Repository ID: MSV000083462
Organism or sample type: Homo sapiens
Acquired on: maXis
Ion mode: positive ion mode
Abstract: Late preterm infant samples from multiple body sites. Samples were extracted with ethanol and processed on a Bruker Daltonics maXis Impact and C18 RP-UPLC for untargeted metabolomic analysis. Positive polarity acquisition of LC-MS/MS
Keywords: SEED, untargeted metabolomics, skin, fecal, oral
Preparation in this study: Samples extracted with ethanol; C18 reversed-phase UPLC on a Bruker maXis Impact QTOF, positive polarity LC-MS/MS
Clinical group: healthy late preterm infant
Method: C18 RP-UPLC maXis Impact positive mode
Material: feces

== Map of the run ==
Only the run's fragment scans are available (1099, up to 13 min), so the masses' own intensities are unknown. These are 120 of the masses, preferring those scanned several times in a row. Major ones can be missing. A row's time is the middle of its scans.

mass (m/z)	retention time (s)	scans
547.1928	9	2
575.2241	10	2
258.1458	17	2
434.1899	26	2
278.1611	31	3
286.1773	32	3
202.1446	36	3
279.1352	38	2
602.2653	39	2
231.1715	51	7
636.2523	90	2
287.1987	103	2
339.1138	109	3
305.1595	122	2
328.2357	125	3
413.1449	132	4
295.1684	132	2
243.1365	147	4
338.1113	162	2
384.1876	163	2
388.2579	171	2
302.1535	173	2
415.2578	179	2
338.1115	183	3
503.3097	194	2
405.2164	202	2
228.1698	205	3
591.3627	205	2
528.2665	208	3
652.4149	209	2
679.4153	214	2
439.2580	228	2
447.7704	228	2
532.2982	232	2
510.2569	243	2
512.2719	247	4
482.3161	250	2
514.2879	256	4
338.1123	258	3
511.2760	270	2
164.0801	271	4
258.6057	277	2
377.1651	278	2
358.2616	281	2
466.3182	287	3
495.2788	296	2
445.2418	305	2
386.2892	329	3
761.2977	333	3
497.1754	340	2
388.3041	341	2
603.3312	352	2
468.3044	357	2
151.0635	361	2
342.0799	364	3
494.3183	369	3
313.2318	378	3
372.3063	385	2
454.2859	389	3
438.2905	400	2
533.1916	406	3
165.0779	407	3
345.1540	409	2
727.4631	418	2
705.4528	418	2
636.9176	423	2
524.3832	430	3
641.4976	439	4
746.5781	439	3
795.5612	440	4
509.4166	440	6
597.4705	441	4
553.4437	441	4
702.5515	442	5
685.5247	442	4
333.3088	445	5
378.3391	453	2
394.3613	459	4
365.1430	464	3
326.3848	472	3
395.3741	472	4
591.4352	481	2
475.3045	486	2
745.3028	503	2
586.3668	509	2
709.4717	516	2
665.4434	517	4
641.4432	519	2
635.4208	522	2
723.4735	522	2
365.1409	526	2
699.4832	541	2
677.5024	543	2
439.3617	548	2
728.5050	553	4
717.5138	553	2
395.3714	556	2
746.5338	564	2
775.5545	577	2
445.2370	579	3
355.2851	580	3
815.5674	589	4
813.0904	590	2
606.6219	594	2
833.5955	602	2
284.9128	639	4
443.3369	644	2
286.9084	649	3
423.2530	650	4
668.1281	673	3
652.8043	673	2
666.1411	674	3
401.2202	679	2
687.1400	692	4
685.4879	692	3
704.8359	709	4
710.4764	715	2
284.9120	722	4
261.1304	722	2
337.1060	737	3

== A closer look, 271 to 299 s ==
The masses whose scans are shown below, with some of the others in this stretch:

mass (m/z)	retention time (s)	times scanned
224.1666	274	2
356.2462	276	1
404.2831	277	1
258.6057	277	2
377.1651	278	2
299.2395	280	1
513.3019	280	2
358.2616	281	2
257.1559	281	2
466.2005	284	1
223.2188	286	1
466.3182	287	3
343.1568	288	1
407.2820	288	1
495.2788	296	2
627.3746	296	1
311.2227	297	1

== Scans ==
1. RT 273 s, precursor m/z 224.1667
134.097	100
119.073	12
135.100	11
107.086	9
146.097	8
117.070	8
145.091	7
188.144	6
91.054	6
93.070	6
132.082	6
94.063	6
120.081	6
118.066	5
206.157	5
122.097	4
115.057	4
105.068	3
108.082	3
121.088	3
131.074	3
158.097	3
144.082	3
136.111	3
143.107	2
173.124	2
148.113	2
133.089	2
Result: Likely formula C13H21NO2 ([M+H]+, ion C13H22NO2+). This scan alone may not settle the call. Confidence 0.85.
Peaks: 91.054 C7H7+; 93.070 C7H9+; 107.086 C8H11+; 117.070 C9H9+; 118.066 C8H8N+; 120.081 C8H10N+; 122.097 C8H12N+; 134.097 C9H12N+; 146.097 C10H12N+; 188.144 C13H18N+

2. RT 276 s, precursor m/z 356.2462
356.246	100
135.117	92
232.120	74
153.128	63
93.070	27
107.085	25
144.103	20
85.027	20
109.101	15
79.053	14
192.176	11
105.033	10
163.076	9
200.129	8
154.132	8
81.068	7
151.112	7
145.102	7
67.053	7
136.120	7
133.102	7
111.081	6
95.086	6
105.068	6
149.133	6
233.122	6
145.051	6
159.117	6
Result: Likely formula C19H33NO5 ([M+H]+, ion C19H34NO5+). Confidence 0.82.
Peaks: 67.053 C5H7+; 79.053 C6H7+; 81.068 C6H9+; 85.027 C4H5O2+; 93.070 C7H9+; 95.086 C7H11+; 105.033 C7H5O+; 105.068 C8H9+; 107.085 C8H11+; 109.101 C8H13+; 111.081 C7H11O+; 133.102 C10H13+; 135.117 C10H15+; 144.103 C7H14NO2+; 145.051 C6H9O4+; 145.102 C11H13+; 149.133 C11H17+; 151.112 C10H15O+; 153.128 C10H17O+; 159.117 C12H15+; 163.076 C10H11O2+; 192.176 C13H22N+; 200.129 C10H18NO3+; 232.120 C10H18NO5+; 356.246 precursor

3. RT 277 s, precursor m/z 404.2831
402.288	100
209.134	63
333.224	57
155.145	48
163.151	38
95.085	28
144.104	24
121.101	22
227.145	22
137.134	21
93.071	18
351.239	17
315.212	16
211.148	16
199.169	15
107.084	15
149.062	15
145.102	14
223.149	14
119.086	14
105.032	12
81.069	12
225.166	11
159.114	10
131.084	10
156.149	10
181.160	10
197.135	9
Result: Low-mass fragments fit 155.145 C10H19O+, 144.104 C7H14NO2+, 137.134 C10H17+, 93.071 C7H9+.

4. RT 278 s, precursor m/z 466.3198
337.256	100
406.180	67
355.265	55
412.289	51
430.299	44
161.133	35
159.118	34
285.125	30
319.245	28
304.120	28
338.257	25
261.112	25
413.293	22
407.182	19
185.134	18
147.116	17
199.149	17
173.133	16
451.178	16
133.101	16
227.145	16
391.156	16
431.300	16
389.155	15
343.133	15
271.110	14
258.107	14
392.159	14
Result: Tentatively glycohyocholic acid, CC(CCC(=O)NCC(=O)O)C1CCC2C3C(O)C(O)C4CC(O)CCC4(C)C3CCC12C (C26H43NO6, [M+H]+). This scan alone may not settle the call. Confidence 0.51.
Peaks: 133.101 C10H13+; 147.116 C11H15+; 159.118 C12H15+; 161.133 C12H17+; 173.133 C13H17+; 185.134 C14H17+; 199.149 C15H19+; 227.145 C16H19O+; 355.265 C24H35O2+; 412.289 C26H38NO3+; 430.299 C26H40NO4+
Structure candidates for C26H43NO6 [M+H]+, most likely first: glycohyocholic acid, CC(CCC(=O)NCC(=O)O)C1CCC2C3C(O)C(O)C4CC(O)CCC4(C)C3CCC12C (0.51); CC(CCC(=O)NCC(=O)O)C1CCC2C3(O)CCC4CC(O)CCC4(C)C3CC(O)C12C (0.06); CC(CCC(=O)NCC(=O)O)C1CCC2C3CC(O)C4(O)CC(O)CCC4(C)C3CCC12C (0.05); not listed (0.38)

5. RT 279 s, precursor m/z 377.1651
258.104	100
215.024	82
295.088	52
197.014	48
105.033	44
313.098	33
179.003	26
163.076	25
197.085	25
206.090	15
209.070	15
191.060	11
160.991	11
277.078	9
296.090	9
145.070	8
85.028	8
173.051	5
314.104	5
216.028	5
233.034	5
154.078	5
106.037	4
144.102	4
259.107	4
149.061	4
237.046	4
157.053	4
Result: Formula candidates: C18H25N4O3S+, score 0.16.

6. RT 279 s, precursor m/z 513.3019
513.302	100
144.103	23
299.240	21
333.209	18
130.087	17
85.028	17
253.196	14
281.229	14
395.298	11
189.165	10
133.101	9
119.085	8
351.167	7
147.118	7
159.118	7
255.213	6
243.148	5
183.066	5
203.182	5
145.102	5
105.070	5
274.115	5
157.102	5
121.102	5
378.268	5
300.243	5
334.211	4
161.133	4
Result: Formula candidates: C26H45N2O6S+, score 0.22.

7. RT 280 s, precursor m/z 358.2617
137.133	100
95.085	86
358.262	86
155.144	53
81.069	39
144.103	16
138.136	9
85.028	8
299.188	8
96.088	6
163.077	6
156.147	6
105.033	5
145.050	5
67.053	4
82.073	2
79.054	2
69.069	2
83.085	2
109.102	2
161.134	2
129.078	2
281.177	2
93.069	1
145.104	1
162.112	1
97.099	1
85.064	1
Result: Likely formula C19H35NO5 ([M+H]+, ion C19H36NO5+). Confidence 0.79.
Peaks: 81.069 C6H9+; 85.028 C4H5O2+; 95.085 C7H11+; 105.033 C7H5O+; 137.133 C10H17+; 144.103 C7H14NO2+; 145.050 C6H9O4+; 155.144 C10H19O+; 163.077 C10H11O2+; 299.188 C16H27O5+; 358.262 precursor

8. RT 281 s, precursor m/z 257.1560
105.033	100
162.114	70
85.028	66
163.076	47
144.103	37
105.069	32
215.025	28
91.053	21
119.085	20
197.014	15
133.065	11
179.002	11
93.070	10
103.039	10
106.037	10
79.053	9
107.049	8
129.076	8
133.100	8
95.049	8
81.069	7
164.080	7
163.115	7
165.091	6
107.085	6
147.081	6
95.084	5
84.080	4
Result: The ion is C17H21O2+. This scan alone may not settle the call. Confidence 0.96.
Peaks: 79.053 C6H7+; 81.069 C6H9+; 85.028 C4H5O2+; 91.053 C7H7+; 93.070 C7H9+; 95.049 C6H7O+; 95.084 C7H11+; 105.033 C7H5O+; 105.069 C8H9+; 107.049 C7H7O+; 107.085 C8H11+; 119.085 C9H11+; 133.065 C9H9O+; 133.100 C10H13+; 147.081 C10H11O+; 163.076 C10H11O2+; 165.091 C10H13O2+

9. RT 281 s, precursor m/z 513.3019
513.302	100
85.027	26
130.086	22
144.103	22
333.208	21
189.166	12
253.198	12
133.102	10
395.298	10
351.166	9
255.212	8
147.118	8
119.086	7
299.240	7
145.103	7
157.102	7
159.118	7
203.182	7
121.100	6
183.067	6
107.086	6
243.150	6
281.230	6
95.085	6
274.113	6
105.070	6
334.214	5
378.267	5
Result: Ion formula probably C26H45N2O6S+. Confidence 0.56.
Peaks: 85.027 C4H5O2+; 95.085 C7H11+; 105.070 C8H9+; 107.086 C8H11+; 119.086 C9H11+; 121.100 C9H13+; 130.086 C6H12NO2+; 133.102 C10H13+; 144.103 C7H14NO2+; 147.118 C11H15+; 157.102 C12H13+; 159.118 C12H15+; 281.230 C18H33S+; 351.166 C19H27O4S+; 513.302 precursor
Structure candidates for C26H44N2O6S [M+H]+, most likely first: CCCCCCCC=CC=CC=CC(CC(=O)OC(CC(=O)[O-])C[N+](C)(C)C)SCC(N)C(=O)O (in silico) (0.15); not listed (0.85)

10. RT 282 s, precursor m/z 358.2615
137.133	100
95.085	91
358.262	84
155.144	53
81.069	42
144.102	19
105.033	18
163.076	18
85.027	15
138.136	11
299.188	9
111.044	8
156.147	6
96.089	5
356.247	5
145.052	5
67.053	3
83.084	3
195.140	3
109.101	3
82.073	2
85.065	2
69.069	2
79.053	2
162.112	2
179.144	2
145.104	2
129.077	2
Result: Likely formula C19H35NO5 ([M+H]+, ion C19H36NO5+). Confidence 0.78.
Peaks: 81.069 C6H9+; 85.027 C4H5O2+; 95.085 C7H11+; 105.033 C7H5O+; 111.044 C6H7O2+; 137.133 C10H17+; 144.102 C7H14NO2+; 155.144 C10H19O+; 163.076 C10H11O2+; 299.188 C16H27O5+; 358.262 precursor

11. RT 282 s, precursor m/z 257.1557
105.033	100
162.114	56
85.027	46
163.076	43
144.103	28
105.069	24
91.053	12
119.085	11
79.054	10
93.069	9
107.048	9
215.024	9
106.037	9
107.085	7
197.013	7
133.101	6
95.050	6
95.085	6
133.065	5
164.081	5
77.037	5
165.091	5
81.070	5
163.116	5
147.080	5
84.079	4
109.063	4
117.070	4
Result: The ion is C17H21O2+. This scan alone may not settle the call. Confidence 0.93.
Peaks: 77.037 C6H5+; 79.054 C6H7+; 81.070 C6H9+; 85.027 C4H5O2+; 91.053 C7H7+; 93.069 C7H9+; 95.050 C6H7O+; 95.085 C7H11+; 105.033 C7H5O+; 105.069 C8H9+; 107.048 C7H7O+; 107.085 C8H11+; 119.085 C9H11+; 133.065 C9H9O+; 133.101 C10H13+; 147.080 C10H11O+; 163.076 C10H11O2+; 165.091 C10H13O2+

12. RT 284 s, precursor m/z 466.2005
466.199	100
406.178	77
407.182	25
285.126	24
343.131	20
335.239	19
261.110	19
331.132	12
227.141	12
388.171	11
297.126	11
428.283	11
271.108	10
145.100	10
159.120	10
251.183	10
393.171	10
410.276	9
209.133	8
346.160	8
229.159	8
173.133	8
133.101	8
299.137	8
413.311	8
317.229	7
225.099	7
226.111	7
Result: Ion formula probably C25H28N3O6+. This scan alone may not settle the call. Confidence 0.73.
Peaks: 133.101 C10H13+; 145.100 C11H13+; 173.133 C13H17+; 209.133 C16H17+; 229.159 C16H21O+; 271.108 C15H15N2O3+; 299.137 C17H19N2O3+; 388.171 C21H26NO6+; 393.171 C24H25O5+; 406.178 C23H24N3O4+; 466.199 precursor
Structure candidates for C25H27N3O6 [M+H]+, most likely first: C=CC1=C(C)C(=Cc2[nH]c(C=C3NC(=O)C(C)=C3CCC(=O)O)c(CCC(=O)O)c2C)NC1=O (0.22); Uroerythrin, C=CC1=C(C)C(=O)N=C1C=c1[nH]c(=Cc2[nH]c(O)c(C)c2CCC(=O)O)c(CCC(=O)O)c1C (0.21); not listed (0.57)

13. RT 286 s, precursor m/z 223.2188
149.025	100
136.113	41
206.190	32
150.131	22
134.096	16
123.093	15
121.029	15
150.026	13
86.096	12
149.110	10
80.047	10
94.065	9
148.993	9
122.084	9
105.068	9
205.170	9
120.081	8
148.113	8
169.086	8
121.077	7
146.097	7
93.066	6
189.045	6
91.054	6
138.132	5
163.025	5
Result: The ion is C14H27N2+. This scan alone may not settle the call. Much of the strong signal is not assigned to this ion.

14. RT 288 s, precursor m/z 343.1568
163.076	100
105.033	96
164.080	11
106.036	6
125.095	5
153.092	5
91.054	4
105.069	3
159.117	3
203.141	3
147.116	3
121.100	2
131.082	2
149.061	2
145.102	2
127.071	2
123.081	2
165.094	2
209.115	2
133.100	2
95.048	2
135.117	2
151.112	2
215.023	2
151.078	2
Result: Tentatively Di(propylene glycol) dibenzoate, CC(COCC(C)OC(=O)c1ccccc1)OC(=O)c1ccccc1 (C20H22O5, [M+H]+). Confidence 0.59.
Peaks: 105.033 C7H5O+; 125.095 C8H13O+; 153.092 C9H13O2+; 163.076 C10H11O2+
Structure candidates for C20H22O5 [M+H]+, most likely first: Di(propylene glycol) dibenzoate, CC(COCC(C)OC(=O)c1ccccc1)OC(=O)c1ccccc1 (0.59); 2-(2-benzoyloxypropoxy)propyl benzoate, CC(COC(=O)c1ccccc1)OCC(C)OC(=O)c1ccccc1 (0.11); 3-(3-benzoyloxypropoxy)propyl benzoate, O=C(OCCCOCCCOC(=O)c1ccccc1)c1ccccc1 (0.10); 2-(1-benzoyloxypropan-2-yloxy)propyl benzoate, CC(COC(=O)c1ccccc1)OC(C)COC(=O)c1ccccc1 (0.09); not listed (0.11)

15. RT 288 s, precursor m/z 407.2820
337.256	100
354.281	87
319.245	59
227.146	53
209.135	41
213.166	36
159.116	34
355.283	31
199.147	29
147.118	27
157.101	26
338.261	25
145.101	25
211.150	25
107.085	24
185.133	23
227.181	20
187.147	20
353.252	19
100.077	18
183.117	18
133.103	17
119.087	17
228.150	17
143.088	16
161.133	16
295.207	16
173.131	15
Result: Ion formula probably C24H39O5+. Confidence 0.76.
Peaks: 107.085 C8H11+; 119.087 C9H11+; 133.103 C10H13+; 145.101 C11H13+; 147.118 C11H15+; 157.101 C12H13+; 159.116 C12H15+; 161.133 C12H17+; 173.131 C13H17+; 183.117 C14H15+; 185.133 C14H17+; 187.147 C14H19+; 199.147 C15H19+; 211.150 C16H19+; 227.181 C17H23+; 295.207 C21H27O+

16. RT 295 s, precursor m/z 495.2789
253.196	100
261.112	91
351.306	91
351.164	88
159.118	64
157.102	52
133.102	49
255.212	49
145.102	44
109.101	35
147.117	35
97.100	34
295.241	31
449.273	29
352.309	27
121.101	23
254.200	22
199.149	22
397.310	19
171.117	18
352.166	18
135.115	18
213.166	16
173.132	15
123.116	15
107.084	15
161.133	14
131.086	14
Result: Losses from the precursor: CH2O2 to 449.273. Low-mass fragments fit 97.100 C7H13+. Formula candidates: C27H43O6S+, score 0.29. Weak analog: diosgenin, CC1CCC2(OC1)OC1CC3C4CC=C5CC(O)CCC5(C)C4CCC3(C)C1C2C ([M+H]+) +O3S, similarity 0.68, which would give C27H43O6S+.

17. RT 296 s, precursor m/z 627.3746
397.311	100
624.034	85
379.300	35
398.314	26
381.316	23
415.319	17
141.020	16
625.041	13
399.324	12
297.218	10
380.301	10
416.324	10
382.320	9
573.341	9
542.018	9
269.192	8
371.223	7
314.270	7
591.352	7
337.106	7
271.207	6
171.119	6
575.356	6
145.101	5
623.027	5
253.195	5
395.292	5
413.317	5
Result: Ion formula probably C33H55O11+. Confidence 0.65.
Peaks: 141.020 C6H5O4+; 145.101 C11H13+; 253.195 C19H25+; 269.192 C19H25O+; 271.207 C19H27O+; 297.218 C21H29O+; 337.106 C20H17O5+; 381.316 C27H41O+; 397.311 C27H41O2+; 399.324 C27H43O2+; 413.317 C31H41+; 415.319 C27H43O3+; 573.341 C33H49O8+; 591.352 C33H51O9+

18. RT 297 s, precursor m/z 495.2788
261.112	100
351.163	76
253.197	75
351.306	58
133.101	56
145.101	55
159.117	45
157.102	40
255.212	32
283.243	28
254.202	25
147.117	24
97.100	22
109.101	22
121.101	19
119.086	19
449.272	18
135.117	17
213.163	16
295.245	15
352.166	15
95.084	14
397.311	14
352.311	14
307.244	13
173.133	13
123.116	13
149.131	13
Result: C27H43O6S+ fits the precursor's mass; [M+H]+ of C27H42O6S. Structure not assigned.
Peaks: 95.084 C7H11+; 97.100 C7H13+; 109.101 C8H13+; 119.086 C9H11+; 121.101 C9H13+; 123.116 C9H15+; 133.101 C10H13+; 135.117 C10H15+; 145.101 C11H13+; 147.117 C11H15+; 149.131 C11H17+; 157.102 C12H13+; 159.117 C12H15+; 173.133 C13H17+; 213.163 C16H21+; 261.112 C15H17O4+; 351.163 C19H27O4S+; 397.311 C27H41O2+; 449.272 C26H41O4S+

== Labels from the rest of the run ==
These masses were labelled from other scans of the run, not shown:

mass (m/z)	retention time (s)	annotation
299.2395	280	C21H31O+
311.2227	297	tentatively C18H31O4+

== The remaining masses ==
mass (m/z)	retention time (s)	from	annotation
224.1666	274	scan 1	probably C13H21NO2 [M+H]+
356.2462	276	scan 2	probably C19H33NO5 [M+H]+
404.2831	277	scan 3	unknown
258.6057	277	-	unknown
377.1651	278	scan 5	unknown
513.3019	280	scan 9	tentatively C26H45N2O6S+
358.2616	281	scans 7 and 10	probably C19H35NO5 [M+H]+
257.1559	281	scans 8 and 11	probably C17H21O2+
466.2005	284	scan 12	tentatively C25H28N3O6+
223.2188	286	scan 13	probably C14H27N2+ (the spectrum may be mixed)
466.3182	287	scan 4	tentatively glycohyocholic acid, C26H43NO6 [M+H]+
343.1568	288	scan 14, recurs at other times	tentatively Di(propylene glycol) dibenzoate, C20H22O5 [M+H]+, usually a lab contaminant (perhaps background, or a peak's tail)
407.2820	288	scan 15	tentatively C24H39O5+
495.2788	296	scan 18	probably C27H42O6S [M+H]+
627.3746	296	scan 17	tentatively C33H55O11+